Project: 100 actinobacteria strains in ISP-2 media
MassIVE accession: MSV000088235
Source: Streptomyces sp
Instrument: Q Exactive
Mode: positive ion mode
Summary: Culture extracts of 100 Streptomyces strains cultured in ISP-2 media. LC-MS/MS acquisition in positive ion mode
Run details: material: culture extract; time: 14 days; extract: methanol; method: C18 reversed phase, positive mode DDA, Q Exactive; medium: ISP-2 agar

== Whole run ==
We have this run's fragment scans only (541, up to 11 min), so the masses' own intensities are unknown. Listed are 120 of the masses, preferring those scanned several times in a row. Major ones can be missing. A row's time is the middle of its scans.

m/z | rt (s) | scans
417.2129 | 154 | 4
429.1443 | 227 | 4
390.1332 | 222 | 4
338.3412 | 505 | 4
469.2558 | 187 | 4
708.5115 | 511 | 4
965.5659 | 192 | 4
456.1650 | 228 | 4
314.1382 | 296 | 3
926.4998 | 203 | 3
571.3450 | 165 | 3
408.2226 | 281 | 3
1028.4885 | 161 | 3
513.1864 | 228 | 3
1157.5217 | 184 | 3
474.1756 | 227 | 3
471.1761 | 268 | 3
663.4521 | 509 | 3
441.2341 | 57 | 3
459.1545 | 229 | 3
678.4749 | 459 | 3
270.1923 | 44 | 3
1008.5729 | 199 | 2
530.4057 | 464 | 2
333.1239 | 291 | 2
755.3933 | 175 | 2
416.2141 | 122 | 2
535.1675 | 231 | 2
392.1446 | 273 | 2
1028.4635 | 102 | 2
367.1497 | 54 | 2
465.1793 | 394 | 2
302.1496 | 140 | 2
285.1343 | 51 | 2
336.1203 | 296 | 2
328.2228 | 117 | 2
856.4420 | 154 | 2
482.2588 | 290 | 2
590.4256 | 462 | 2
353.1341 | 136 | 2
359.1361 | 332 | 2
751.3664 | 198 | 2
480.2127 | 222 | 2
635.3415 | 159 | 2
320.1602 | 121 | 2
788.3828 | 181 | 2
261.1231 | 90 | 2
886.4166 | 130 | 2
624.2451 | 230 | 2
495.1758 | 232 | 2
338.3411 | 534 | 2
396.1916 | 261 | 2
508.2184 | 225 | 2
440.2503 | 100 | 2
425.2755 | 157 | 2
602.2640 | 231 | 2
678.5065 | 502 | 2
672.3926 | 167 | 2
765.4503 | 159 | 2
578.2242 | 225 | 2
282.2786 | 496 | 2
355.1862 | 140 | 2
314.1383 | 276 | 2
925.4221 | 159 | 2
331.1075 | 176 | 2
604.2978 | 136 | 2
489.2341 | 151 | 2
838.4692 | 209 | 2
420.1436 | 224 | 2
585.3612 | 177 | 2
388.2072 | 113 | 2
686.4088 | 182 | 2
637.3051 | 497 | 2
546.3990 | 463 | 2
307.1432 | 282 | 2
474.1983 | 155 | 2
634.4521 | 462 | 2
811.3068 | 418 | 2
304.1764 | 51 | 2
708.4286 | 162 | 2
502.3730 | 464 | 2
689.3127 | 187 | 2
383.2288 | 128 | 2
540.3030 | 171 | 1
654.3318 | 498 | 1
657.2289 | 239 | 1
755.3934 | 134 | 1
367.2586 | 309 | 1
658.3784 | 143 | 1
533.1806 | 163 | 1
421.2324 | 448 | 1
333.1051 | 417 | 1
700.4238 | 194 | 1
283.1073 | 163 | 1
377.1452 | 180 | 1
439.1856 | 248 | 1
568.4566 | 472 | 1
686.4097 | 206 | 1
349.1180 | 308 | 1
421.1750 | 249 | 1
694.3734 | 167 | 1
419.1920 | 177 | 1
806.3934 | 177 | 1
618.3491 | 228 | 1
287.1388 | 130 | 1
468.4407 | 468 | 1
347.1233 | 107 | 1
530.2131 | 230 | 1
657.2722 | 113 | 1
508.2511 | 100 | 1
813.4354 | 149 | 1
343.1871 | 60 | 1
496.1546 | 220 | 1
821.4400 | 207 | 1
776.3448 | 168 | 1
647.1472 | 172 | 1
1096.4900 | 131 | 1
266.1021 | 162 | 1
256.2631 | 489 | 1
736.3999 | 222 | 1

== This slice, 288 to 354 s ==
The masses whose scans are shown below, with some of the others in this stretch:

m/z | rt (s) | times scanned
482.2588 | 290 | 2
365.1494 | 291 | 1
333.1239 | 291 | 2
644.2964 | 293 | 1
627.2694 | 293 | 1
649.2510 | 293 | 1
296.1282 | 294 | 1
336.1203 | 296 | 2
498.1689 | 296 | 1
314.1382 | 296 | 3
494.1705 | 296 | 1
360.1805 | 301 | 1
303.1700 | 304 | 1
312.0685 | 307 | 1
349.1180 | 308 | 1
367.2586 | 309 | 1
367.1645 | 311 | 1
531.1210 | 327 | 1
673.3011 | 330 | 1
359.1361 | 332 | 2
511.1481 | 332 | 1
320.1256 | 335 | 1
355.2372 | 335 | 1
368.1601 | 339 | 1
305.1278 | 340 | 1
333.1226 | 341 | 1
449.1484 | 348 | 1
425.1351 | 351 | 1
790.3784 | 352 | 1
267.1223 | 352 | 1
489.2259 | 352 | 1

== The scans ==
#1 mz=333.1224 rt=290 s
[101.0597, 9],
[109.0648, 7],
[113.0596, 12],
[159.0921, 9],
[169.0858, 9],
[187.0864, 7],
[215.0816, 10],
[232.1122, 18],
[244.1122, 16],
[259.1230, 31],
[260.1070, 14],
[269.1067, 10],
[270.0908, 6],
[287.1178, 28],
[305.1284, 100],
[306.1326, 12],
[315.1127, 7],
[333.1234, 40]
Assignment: Ion formula probably C20H17N2O3+.
Peak assignments:
- 333.1234: C20H17N2O3+ (precursor)
- 315.1127: C20H15N2O2+ (H2O lost)
- 305.1284: C19H17N2O2+ (CO lost)
- 287.1178: C19H15N2O+ (CH2O2 lost)
- 270.0908: C19H12NO+ (CH5NO2 lost)
- 269.1067: C19H13N2+ (CH2O2 + H2O lost)
- 260.1070: C18H14NO+ (C2H3NO2 lost)
- 259.1230: C18H15N2+ (C2H2O3 lost)
- 244.1122: C18H14N+ (C2H3NO3 lost)
- 232.1122: C17H14N+
- 215.0816: C12H11N2O2+
- 187.0864: C11H11N2O+
- 159.0921: C10H11N2+
- 113.0596: C6H9O2+
- 109.0648: C7H9O+
- 101.0597: C5H9O2+

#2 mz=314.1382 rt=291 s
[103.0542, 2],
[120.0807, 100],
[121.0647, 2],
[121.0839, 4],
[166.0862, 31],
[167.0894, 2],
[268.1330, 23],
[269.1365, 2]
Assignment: The ion is C18H20NO4+.
Peak assignments:
- 268.1330: C17H18NO2+ (CH2O2 lost)
- 166.0862: C9H12NO2+
- 120.0807: C8H10N+

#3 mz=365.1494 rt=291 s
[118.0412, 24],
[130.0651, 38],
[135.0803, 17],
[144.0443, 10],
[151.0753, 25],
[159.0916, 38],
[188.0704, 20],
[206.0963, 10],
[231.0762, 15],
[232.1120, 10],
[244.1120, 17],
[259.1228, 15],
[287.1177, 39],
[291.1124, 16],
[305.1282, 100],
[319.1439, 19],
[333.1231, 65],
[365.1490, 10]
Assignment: Likely formula C21H20N2O4 ([M+H]+, ion C21H21N2O4+).
Peak assignments:
- 365.1490: C21H21N2O4+ (precursor)
- 333.1231: C20H17N2O3+ (CH4O lost)
- 319.1439: C20H19N2O2+ (CH2O2 lost)
- 305.1282: C19H17N2O2+ (C2H4O2 lost)
- 291.1124: C18H15N2O2+ (C3H6O2 lost)
- 287.1177: C19H15N2O+ (C2H6O3 lost)
- 259.1228: C18H15N2+
- 244.1120: C18H14N+
- 232.1120: C17H14N+
- 231.0762: C12H11N2O3+
- 206.0963: C15H12N+
- 188.0704: C11H10NO2+
- 159.0916: C10H11N2+
- 151.0753: C9H11O2+
- 144.0443: C9H6NO+
- 135.0803: C9H11O+
- 130.0651: C9H8N+
- 118.0412: C8H6O+•

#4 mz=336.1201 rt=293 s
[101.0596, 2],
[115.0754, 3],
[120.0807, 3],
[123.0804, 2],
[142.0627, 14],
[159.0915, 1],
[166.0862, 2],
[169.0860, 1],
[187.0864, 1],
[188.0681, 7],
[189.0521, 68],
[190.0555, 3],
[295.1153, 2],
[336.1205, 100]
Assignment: [M+Na]+ of C18H19NO4; a weak lead is 2-[[2-(4-methylphenoxy)acetyl]amino]-3-phenylpropanoic acid, Cc1ccc(OCC(=O)NC(Cc2ccccc2)C(=O)O)cc1 or something close to it.
Peak assignments:
- 336.1205: C18H19NNaO4+ (precursor)
- 189.0521: C9H10NaO3+
- 188.0681: C9H11NNaO2+
- 142.0627: C8H9NNa+
- 120.0807: C8H10N+
- 115.0754: C6H11O2+

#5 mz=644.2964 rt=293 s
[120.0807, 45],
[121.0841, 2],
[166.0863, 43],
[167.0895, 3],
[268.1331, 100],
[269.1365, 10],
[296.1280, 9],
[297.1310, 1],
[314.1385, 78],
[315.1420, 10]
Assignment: Likely formula C18H19NO4 ([2M+NH4]+, ion C36H42N3O8+). Another ion of the same compound would help confirm this.
Peak assignments:
- 314.1385: C18H20NO4+
- 296.1280: C18H18NO3+
- 268.1331: C17H18NO2+
- 166.0863: C9H12NO2+
- 120.0807: C8H10N+

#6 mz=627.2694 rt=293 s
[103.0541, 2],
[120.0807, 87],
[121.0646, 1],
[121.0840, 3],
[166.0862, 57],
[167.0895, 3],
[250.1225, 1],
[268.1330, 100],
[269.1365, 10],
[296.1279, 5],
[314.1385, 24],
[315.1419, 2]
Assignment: Appears at about the same time as scan 4, and the two masses fit one molecule, C18H19NO4, as [M+Na]+ there and [2M+H]+ here. That would make the ion C36H39N2O8+.
Peak assignments:
- 314.1385: C18H20NO4+
- 296.1279: C18H18NO3+
- 268.1330: C17H18NO2+
- 166.0862: C9H12NO2+
- 120.0807: C8H10N+

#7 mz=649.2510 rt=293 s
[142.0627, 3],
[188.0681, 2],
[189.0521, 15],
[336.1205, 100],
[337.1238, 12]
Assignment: Elutes with scan 4, and the two masses fit one molecule, C18H19NO4, as [M+Na]+ there and [2M+Na]+ here. So this ion is probably C36H38N2NaO8+.
Peak assignments:
- 336.1205: C18H19NNaO4+
- 189.0521: C9H10NaO3+

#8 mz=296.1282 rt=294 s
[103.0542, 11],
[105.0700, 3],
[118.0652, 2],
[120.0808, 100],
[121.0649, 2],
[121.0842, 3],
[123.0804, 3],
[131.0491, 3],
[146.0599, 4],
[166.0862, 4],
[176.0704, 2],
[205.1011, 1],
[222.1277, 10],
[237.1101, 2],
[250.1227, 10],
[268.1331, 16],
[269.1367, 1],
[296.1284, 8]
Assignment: Appears at about the same time as scan 5, and together they fit one molecule, C18H19NO4, as [2M+NH4]+ there and [M+H-H2O]+ here. That would make the ion C18H18NO3+.
Peak assignments:
- 296.1284: C18H18NO3+ (precursor)
- 268.1331: C17H18NO2+ (CO lost)
- 250.1227: C17H16NO+ (CH2O2 lost)
- 222.1277: C16H16N+ (C2H2O3 lost)
- 166.0862: C9H12NO2+
- 120.0808: C8H10N+
- 103.0542: C8H7+

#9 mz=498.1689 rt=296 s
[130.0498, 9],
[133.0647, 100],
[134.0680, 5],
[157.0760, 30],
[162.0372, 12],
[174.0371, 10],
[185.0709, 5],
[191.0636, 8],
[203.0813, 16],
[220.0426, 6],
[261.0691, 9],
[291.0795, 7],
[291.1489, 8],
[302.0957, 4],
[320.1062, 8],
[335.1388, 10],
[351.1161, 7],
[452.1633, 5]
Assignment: Low-mass fragments fit 157.0760 C10H9N2+, 130.0498 C5H8NO3+. Ranked ion formulas (unconfirmed): C25H28N3O6S+, score 0.24.

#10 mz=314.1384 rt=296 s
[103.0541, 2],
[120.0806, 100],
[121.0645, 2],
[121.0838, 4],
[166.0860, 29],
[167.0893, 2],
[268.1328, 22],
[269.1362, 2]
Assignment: Comes out with scan 4, and together they fit one molecule, C18H19NO4, as [M+Na]+ there and [M+H]+ here. The ion is then C18H20NO4+.
Peak assignments:
- 268.1328: C17H18NO2+ (CH2O2 lost)
- 166.0860: C9H12NO2+
- 120.0806: C8H10N+

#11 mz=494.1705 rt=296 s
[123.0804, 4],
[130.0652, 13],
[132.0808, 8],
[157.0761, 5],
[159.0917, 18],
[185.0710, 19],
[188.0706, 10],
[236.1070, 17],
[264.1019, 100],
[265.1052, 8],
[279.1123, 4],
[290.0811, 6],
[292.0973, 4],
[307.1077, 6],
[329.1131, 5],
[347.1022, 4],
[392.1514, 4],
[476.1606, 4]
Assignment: Ion formula probably C29H24N3O5+.
Peak assignments:
- 347.1022: C20H15N2O4+
- 329.1131: C17H17N2O5+
- 307.1077: C18H15N2O3+
- 292.0973: C18H14NO3+
- 290.0811: C18H12NO3+
- 264.1019: C17H14NO2+
- 236.1070: C16H14NO+
- 188.0706: C11H10NO2+
- 185.0710: C11H9N2O+
- 159.0917: C10H11N2+
- 157.0761: C10H9N2+
- 132.0808: C9H10N+
- 130.0652: C9H8N+
Structure candidates for C29H23N3O5 [M+H]+, most likely first:
- O=[N+]([O-])c1cccc(-c2ccc(CN3CCc4c([nH]c5ccccc45)C3c3ccc4c(c3)OCO4)o2)c1 (10%)
- not listed (90%)

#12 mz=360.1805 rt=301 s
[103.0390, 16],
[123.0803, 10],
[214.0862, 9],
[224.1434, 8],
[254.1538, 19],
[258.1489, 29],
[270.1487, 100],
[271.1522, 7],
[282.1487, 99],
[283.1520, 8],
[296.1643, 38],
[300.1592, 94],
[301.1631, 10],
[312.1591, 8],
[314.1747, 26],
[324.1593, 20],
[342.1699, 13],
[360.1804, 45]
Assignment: Likely formula C20H25NO5 ([M+H]+, ion C20H26NO5+).
Peak assignments:
- 360.1804: C20H26NO5+ (precursor)
- 342.1699: C20H24NO4+ (H2O lost)
- 324.1593: C20H22NO3+ (2 H2O lost)
- 314.1747: C19H24NO3+ (CH2O2 lost)
- 312.1591: C19H22NO3+ (CH4O2 lost)
- 300.1592: C18H22NO3+ (C2H4O2 lost)
- 296.1643: C19H22NO2+ (CH2O2 + H2O lost)
- 282.1487: C18H20NO2+ (C2H6O3 lost)
- 270.1487: C17H20NO2+ (C3H6O3 lost)
- 258.1489: C16H20NO2+
- 254.1538: C17H20NO+
- 224.1434: C16H18N+
- 214.0862: C13H12NO2+
- 123.0803: C8H11O+
- 103.0390: C4H7O3+

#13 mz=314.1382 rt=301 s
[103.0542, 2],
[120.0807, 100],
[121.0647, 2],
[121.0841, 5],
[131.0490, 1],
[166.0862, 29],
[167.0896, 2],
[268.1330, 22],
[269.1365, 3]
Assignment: Comes out with scan 4, and together they fit one molecule, C18H19NO4, as [M+Na]+ there and [M+H]+ here. So this ion is probably C18H20NO4+.
Peak assignments:
- 268.1330: C17H18NO2+ (CH2O2 lost)
- 166.0862: C9H12NO2+
- 120.0807: C8H10N+
Structure candidates for C18H19NO4 [M+H]+, most likely first:
- O=C(NC(Cc1ccccc1)C(=O)O)C(O)Cc1ccccc1 (in silico) (14%)
- O=C(O)C(Cc1ccccc1)NC1OC(=O)C2C3C=CC(C3)C12 (5%)
- not listed (81%)

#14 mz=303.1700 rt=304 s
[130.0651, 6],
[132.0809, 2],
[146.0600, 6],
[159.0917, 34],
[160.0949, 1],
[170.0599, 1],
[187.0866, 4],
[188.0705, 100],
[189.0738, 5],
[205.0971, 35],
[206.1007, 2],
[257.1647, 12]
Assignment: Likely formula C17H22N2O3 ([M+H]+, ion C17H23N2O3+).
Peak assignments:
- 257.1647: C16H21N2O+ (CH2O2 lost)
- 205.0971: C11H13N2O2+ (C6H10O lost)
- 188.0705: C11H10NO2+
- 187.0866: C11H11N2O+
- 159.0917: C10H11N2+
- 146.0600: C9H8NO+
- 130.0651: C9H8N+
Structure candidates for C17H22N2O3 [M+H]+, most likely first:
- 2-(hexanoylamino)-3-(1H-indol-3-yl)propanoic acid, CCCCCC(=O)NC(Cc1c[nH]c2ccccc12)C(=O)O (in silico) (9%)
- 3-(1H-indol-3-yl)-2-(3-methylpentanoylamino)propanoic acid, CCC(C)CC(=O)NC(Cc1c[nH]c2ccccc12)C(=O)O (8%)
- CC(C)C(C)C(=O)NC(Cc1c[nH]c2ccccc12)C(=O)O (7%)
- not listed (76%)

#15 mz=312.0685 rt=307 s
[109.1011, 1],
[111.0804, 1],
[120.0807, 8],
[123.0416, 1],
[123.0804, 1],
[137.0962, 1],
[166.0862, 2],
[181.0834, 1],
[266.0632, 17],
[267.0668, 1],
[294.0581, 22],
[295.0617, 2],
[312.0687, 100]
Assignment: Level 4: C11H15NO8 | [M+Na]+.
Peak assignments:
- 312.0687: C11H15NNaO8+ (precursor)
- 294.0581: C11H13NNaO7+ (H2O lost)
- 266.0632: C10H13NNaO6+ (CH2O2 lost)
- 166.0862: C9H12NO2+
- 120.0807: C8H10N+

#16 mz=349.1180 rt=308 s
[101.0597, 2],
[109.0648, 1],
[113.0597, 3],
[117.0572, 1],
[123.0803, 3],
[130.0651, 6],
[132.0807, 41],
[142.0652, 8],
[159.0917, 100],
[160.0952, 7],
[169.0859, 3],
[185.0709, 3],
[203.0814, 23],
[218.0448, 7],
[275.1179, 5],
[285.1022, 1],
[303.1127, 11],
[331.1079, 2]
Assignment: Likely formula C20H16N2O4 ([M+H]+, ion C20H17N2O4+).
Peak assignments:
- 303.1127: C19H15N2O2+ (CH2O2 lost)
- 275.1179: C18H15N2O+ (C2H2O3 lost)
- 218.0448: C11H8NO4+
- 203.0814: C11H11N2O2+
- 159.0917: C10H11N2+
- 142.0652: C10H8N+
- 132.0807: C9H10N+
- 130.0651: C9H8N+

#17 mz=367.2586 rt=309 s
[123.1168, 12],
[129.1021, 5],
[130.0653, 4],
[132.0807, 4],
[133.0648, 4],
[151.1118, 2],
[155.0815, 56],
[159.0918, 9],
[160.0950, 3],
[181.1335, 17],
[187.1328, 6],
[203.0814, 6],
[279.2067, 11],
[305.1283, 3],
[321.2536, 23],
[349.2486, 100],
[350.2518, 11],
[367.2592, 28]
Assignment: Likely formula C20H34N2O4 ([M+H]+, ion C20H35N2O4+).
Peak assignments:
- 367.2592: C20H35N2O4+ (precursor)
- 349.2486: C20H33N2O3+ (H2O lost)
- 321.2536: C19H33N2O2+ (CH2O2 lost)
- 279.2067: C16H27N2O2+ (C4H8O2 lost)
- 187.1328: C10H19O3+
- 181.1335: C10H17N2O+
- 159.0918: C10H11N2+
- 155.0815: C7H11N2O2+
- 133.0648: C9H9O+
- 129.1021: C6H13N2O+
- 123.1168: C9H15+

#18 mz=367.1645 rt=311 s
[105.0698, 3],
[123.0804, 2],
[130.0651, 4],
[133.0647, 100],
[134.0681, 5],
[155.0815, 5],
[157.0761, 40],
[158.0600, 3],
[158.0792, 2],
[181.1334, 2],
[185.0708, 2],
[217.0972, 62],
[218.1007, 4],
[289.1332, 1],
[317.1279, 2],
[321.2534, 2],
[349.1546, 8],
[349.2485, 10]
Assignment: Likely formula C21H22N2O4 ([M+H]+, ion C21H23N2O4+).
Peak assignments:
- 349.1546: C21H21N2O3+ (H2O lost)
- 217.0972: C12H13N2O2+
- 157.0761: C10H9N2+
- 155.0815: C7H11N2O2+
- 133.0647: C9H9O+
- 130.0651: C9H8N+

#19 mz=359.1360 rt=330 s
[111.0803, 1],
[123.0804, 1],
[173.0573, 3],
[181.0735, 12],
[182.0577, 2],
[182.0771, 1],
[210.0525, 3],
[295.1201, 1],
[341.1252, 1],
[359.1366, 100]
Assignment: Likely formula C20H20N2O3 ([M+Na]+, ion C20H20N2NaO3+).
Peak assignments:
- 359.1366: C20H20N2NaO3+ (precursor)
- 341.1252: C20H18N2NaO2+ (H2O lost)
- 295.1201: C19H16N2Na+ (CH2O2 + H2O lost)
- 210.0525: C11H9NNaO2+
- 182.0577: C10H9NNaO+
- 181.0735: C10H10N2Na+
- 173.0573: C9H10NaO2+
- 123.0804: C8H11O+
- 111.0803: C7H11O+
Structure candidates for C20H20N2O3 [M+Na]+, most likely first:
- Cc1cc(C)cc(C(=O)NC(Cc2c[nH]c3ccccc23)C(=O)O)c1 (21%)
- 3-(1H-indol-3-yl)-2-(3-phenylpropanoylamino)propanoic acid, O=C(CCc1ccccc1)NC(Cc1c[nH]c2ccccc12)C(=O)O (12%)
- 2-[(4-ethylbenzoyl)amino]-3-(1H-indol-3-yl)propanoic acid, CCc1ccc(C(=O)NC(Cc2c[nH]c3ccccc23)C(=O)O)cc1 (in silico) (11%)
- Cc1ccc(C(=O)NC(Cc2c[nH]c3ccccc23)C(=O)O)cc1C (7%)
- not listed (49%)

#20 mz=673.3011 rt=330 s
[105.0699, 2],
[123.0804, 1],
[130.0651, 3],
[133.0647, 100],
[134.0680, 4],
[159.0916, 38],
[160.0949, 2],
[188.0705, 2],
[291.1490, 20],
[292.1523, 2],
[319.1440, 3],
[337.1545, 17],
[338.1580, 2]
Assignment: Likely formula C20H20N2O3 ([2M+H]+, ion C40H41N4O6+). Another ion of the same compound would help confirm this.
Peak assignments:
- 337.1545: C20H21N2O3+
- 291.1490: C19H19N2O+
- 159.0916: C10H11N2+
- 133.0647: C9H9O+

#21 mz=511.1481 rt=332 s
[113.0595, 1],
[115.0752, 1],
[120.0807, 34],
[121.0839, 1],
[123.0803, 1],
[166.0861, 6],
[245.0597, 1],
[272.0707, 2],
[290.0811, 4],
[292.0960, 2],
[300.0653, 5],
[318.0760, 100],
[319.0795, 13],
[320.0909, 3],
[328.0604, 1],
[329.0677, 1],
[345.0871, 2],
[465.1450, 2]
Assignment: Low-mass fragments fit 120.0807 C8H10N+. Ranked ion formulas (unconfirmed): C29H23N2O7+, score 0.18.

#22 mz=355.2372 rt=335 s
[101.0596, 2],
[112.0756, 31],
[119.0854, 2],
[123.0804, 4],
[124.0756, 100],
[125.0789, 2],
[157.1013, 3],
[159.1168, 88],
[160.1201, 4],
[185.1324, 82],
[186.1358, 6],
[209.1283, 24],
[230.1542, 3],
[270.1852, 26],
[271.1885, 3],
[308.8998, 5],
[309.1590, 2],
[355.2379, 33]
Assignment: Ion formula probably C22H31N2O2+.
Peak assignments:
- 355.2379: C22H31N2O2+ (precursor)
- 270.1852: C18H24NO+ (C4H7NO lost)
- 209.1283: C11H17N2O2+
- 185.1324: C14H17+
- 159.1168: C12H15+
- 124.0756: C7H10NO+
- 112.0756: C6H10NO+

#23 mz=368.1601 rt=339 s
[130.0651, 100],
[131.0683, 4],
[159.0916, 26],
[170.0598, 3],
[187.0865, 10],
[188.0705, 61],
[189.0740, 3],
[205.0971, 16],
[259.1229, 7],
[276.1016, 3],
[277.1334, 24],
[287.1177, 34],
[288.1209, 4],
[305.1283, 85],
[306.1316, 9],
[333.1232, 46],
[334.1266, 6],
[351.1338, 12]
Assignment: Likely formula C20H18N2O4 ([M+NH4]+, ion C20H22N3O4+). Class: Carboxylic acids and derivatives.
Peak assignments:
- 351.1338: C20H19N2O4+ (NH3 lost)
- 333.1232: C20H17N2O3+ (H2O + NH3 lost)
- 305.1283: C19H17N2O2+ (CH5NO2 lost)
- 287.1177: C19H15N2O+
- 277.1334: C18H17N2O+ (C2H5NO3 lost)
- 259.1229: C18H15N2+
- 205.0971: C11H13N2O2+
- 188.0705: C11H10NO2+
- 187.0865: C11H11N2O+
- 159.0916: C10H11N2+
- 130.0651: C9H8N+
Structure candidates for C20H18N2O4 [M+NH4]+, most likely first:
- O=C(O)C(Cc1c[nH]c2ccccc12)NC(=O)C1COc2ccccc21 (7%)
- O=C(Cc1ccccc1)C(=O)NC(Cc1c[nH]c2ccccc12)C(=O)O (in silico) (4%)
- not listed (89%)

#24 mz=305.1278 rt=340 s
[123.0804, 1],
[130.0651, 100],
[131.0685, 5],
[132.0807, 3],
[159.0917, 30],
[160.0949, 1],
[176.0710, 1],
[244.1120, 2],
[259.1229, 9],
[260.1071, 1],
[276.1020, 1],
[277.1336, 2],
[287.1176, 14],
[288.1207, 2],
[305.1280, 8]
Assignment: Likely formula C19H16N2O2 ([M+H]+, ion C19H17N2O2+).
Peak assignments:
- 305.1280: C19H17N2O2+ (precursor)
- 287.1176: C19H15N2O+ (H2O lost)
- 259.1229: C18H15N2+ (CH2O2 lost)
- 159.0917: C10H11N2+
- 130.0651: C9H8N+
Structure candidates for C19H16N2O2 [M+H]+, most likely first:
- 2-benzyl-4-(1H-indol-3-ylmethyl)-4H-1,3-oxazol-5-one, O=C1OC(Cc2ccccc2)=NC1Cc1c[nH]c2ccccc12 (19%)
- not listed (81%)

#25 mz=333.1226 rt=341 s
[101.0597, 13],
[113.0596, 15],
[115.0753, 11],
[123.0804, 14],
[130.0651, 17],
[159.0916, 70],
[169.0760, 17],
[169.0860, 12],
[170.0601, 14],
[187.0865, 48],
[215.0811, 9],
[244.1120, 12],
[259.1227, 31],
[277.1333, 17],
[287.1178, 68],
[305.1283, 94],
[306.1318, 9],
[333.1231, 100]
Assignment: Elutes with scan 23, and the two masses fit one molecule, C20H18N2O4, as [M+NH4]+ there and [M+H-H2O]+ here. So this ion is probably C20H17N2O3+.
Peak assignments:
- 333.1231: C20H17N2O3+ (precursor)
- 305.1283: C19H17N2O2+ (CO lost)
- 287.1178: C19H15N2O+ (CH2O2 lost)
- 277.1333: C18H17N2O+ (C2O2 lost)
- 259.1227: C18H15N2+ (C2H2O3 lost)
- 244.1120: C18H14N+ (C2H3NO3 lost)
- 215.0811: C12H11N2O2+
- 187.0865: C11H11N2O+
- 170.0601: C11H8NO+
- 169.0760: C11H9N2+
- 159.0916: C10H11N2+
- 130.0651: C9H8N+
- 123.0804: C8H11O+
- 113.0596: C6H9O2+
- 101.0597: C5H9O2+

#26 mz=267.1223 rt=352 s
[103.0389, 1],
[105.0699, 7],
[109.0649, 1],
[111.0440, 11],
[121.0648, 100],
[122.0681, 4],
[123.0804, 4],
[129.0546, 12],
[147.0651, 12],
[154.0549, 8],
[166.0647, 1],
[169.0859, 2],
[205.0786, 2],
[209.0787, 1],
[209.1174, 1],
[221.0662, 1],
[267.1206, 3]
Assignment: The ion is C14H19O5+.
Peak assignments:
- 267.1206: C14H19O5+ (precursor)
- 147.0651: C6H11O4+
- 129.0546: C6H9O3+
- 121.0648: C8H9O+
- 111.0440: C6H7O2+
- 105.0699: C8H9+

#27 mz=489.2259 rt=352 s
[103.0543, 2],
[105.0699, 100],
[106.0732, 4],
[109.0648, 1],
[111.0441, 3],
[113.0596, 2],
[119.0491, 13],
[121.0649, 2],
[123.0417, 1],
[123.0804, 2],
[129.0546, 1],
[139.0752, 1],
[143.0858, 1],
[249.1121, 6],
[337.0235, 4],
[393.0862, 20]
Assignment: Low-mass fragments fit 105.0699 C8H9+. Ranked ion formulas (unconfirmed): C30H33O6+, score 0.25.

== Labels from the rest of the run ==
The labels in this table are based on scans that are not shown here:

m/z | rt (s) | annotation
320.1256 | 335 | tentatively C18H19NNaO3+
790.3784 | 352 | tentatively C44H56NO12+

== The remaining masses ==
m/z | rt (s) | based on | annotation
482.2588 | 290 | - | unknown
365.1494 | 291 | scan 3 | probably C21H20N2O4 [M+H]+
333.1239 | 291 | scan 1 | tentatively C20H17N2O3+
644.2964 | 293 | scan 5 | probably C18H19NO4 [2M+NH4]+
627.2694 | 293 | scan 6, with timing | probably [2M+H]+ of the molecule that gives 336.1203 (C18H19NO4)
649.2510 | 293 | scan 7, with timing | probably [2M+Na]+ of the molecule that gives 336.1203 (C18H19NO4)
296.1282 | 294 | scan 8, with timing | probably [M+H-H2O]+ of the molecule that gives 644.2964 (C18H19NO4)
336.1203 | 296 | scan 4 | tentatively 2-[[2-(4-methylphenoxy)acetyl]amino]-3-phenylpropanoic acid or an isomer, C18H19NO4 [M+Na]+
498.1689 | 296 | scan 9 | unknown
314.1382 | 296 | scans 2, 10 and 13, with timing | probably [M+H]+ of the molecule that gives 336.1203 (C18H19NO4)
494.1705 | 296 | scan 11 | tentatively C29H24N3O5+
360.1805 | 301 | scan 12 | probably C20H25NO5 [M+H]+
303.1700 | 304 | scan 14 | probably C17H22N2O3 [M+H]+
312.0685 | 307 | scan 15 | probably C11H15NO8 [M+Na]+
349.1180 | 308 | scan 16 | probably C20H16N2O4 [M+H]+
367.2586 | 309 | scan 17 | probably C20H34N2O4 [M+H]+
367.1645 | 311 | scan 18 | probably C21H22N2O4 [M+H]+
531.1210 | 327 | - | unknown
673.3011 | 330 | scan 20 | probably C20H20N2O3 [2M+H]+
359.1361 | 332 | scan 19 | probably C20H20N2O3 [M+Na]+
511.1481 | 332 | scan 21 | unknown
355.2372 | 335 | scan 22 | tentatively C22H31N2O2+
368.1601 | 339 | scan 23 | probably C20H18N2O4 [M+NH4]+
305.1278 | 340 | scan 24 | probably C19H16N2O2 [M+H]+
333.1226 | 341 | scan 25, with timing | probably [M+H-H2O]+ of the molecule that gives 368.1601 (C20H18N2O4)
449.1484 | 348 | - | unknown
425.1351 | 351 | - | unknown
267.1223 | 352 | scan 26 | C14H19O5+
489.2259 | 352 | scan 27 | unknown

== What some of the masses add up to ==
- At 293 s, 2 masses probably come from one molecule, C18H19NO4: 644.2964 [2M+NH4]+ and 296.1282 [M+H-H2O]+.
- At 296 s, 4 masses probably come from one molecule, tentatively 2-[[2-(4-methylphenoxy)acetyl]amino]-3-phenylpropanoic acid or an isomer (C18H19NO4): 336.1203 [M+Na]+, 314.1382 [M+H]+, 627.2694 [2M+H]+ and 649.2510 [2M+Na]+.
- At 339 s, 2 masses probably come from one molecule, C20H18N2O4: 368.1601 [M+NH4]+ and 333.1226 [M+H-H2O]+.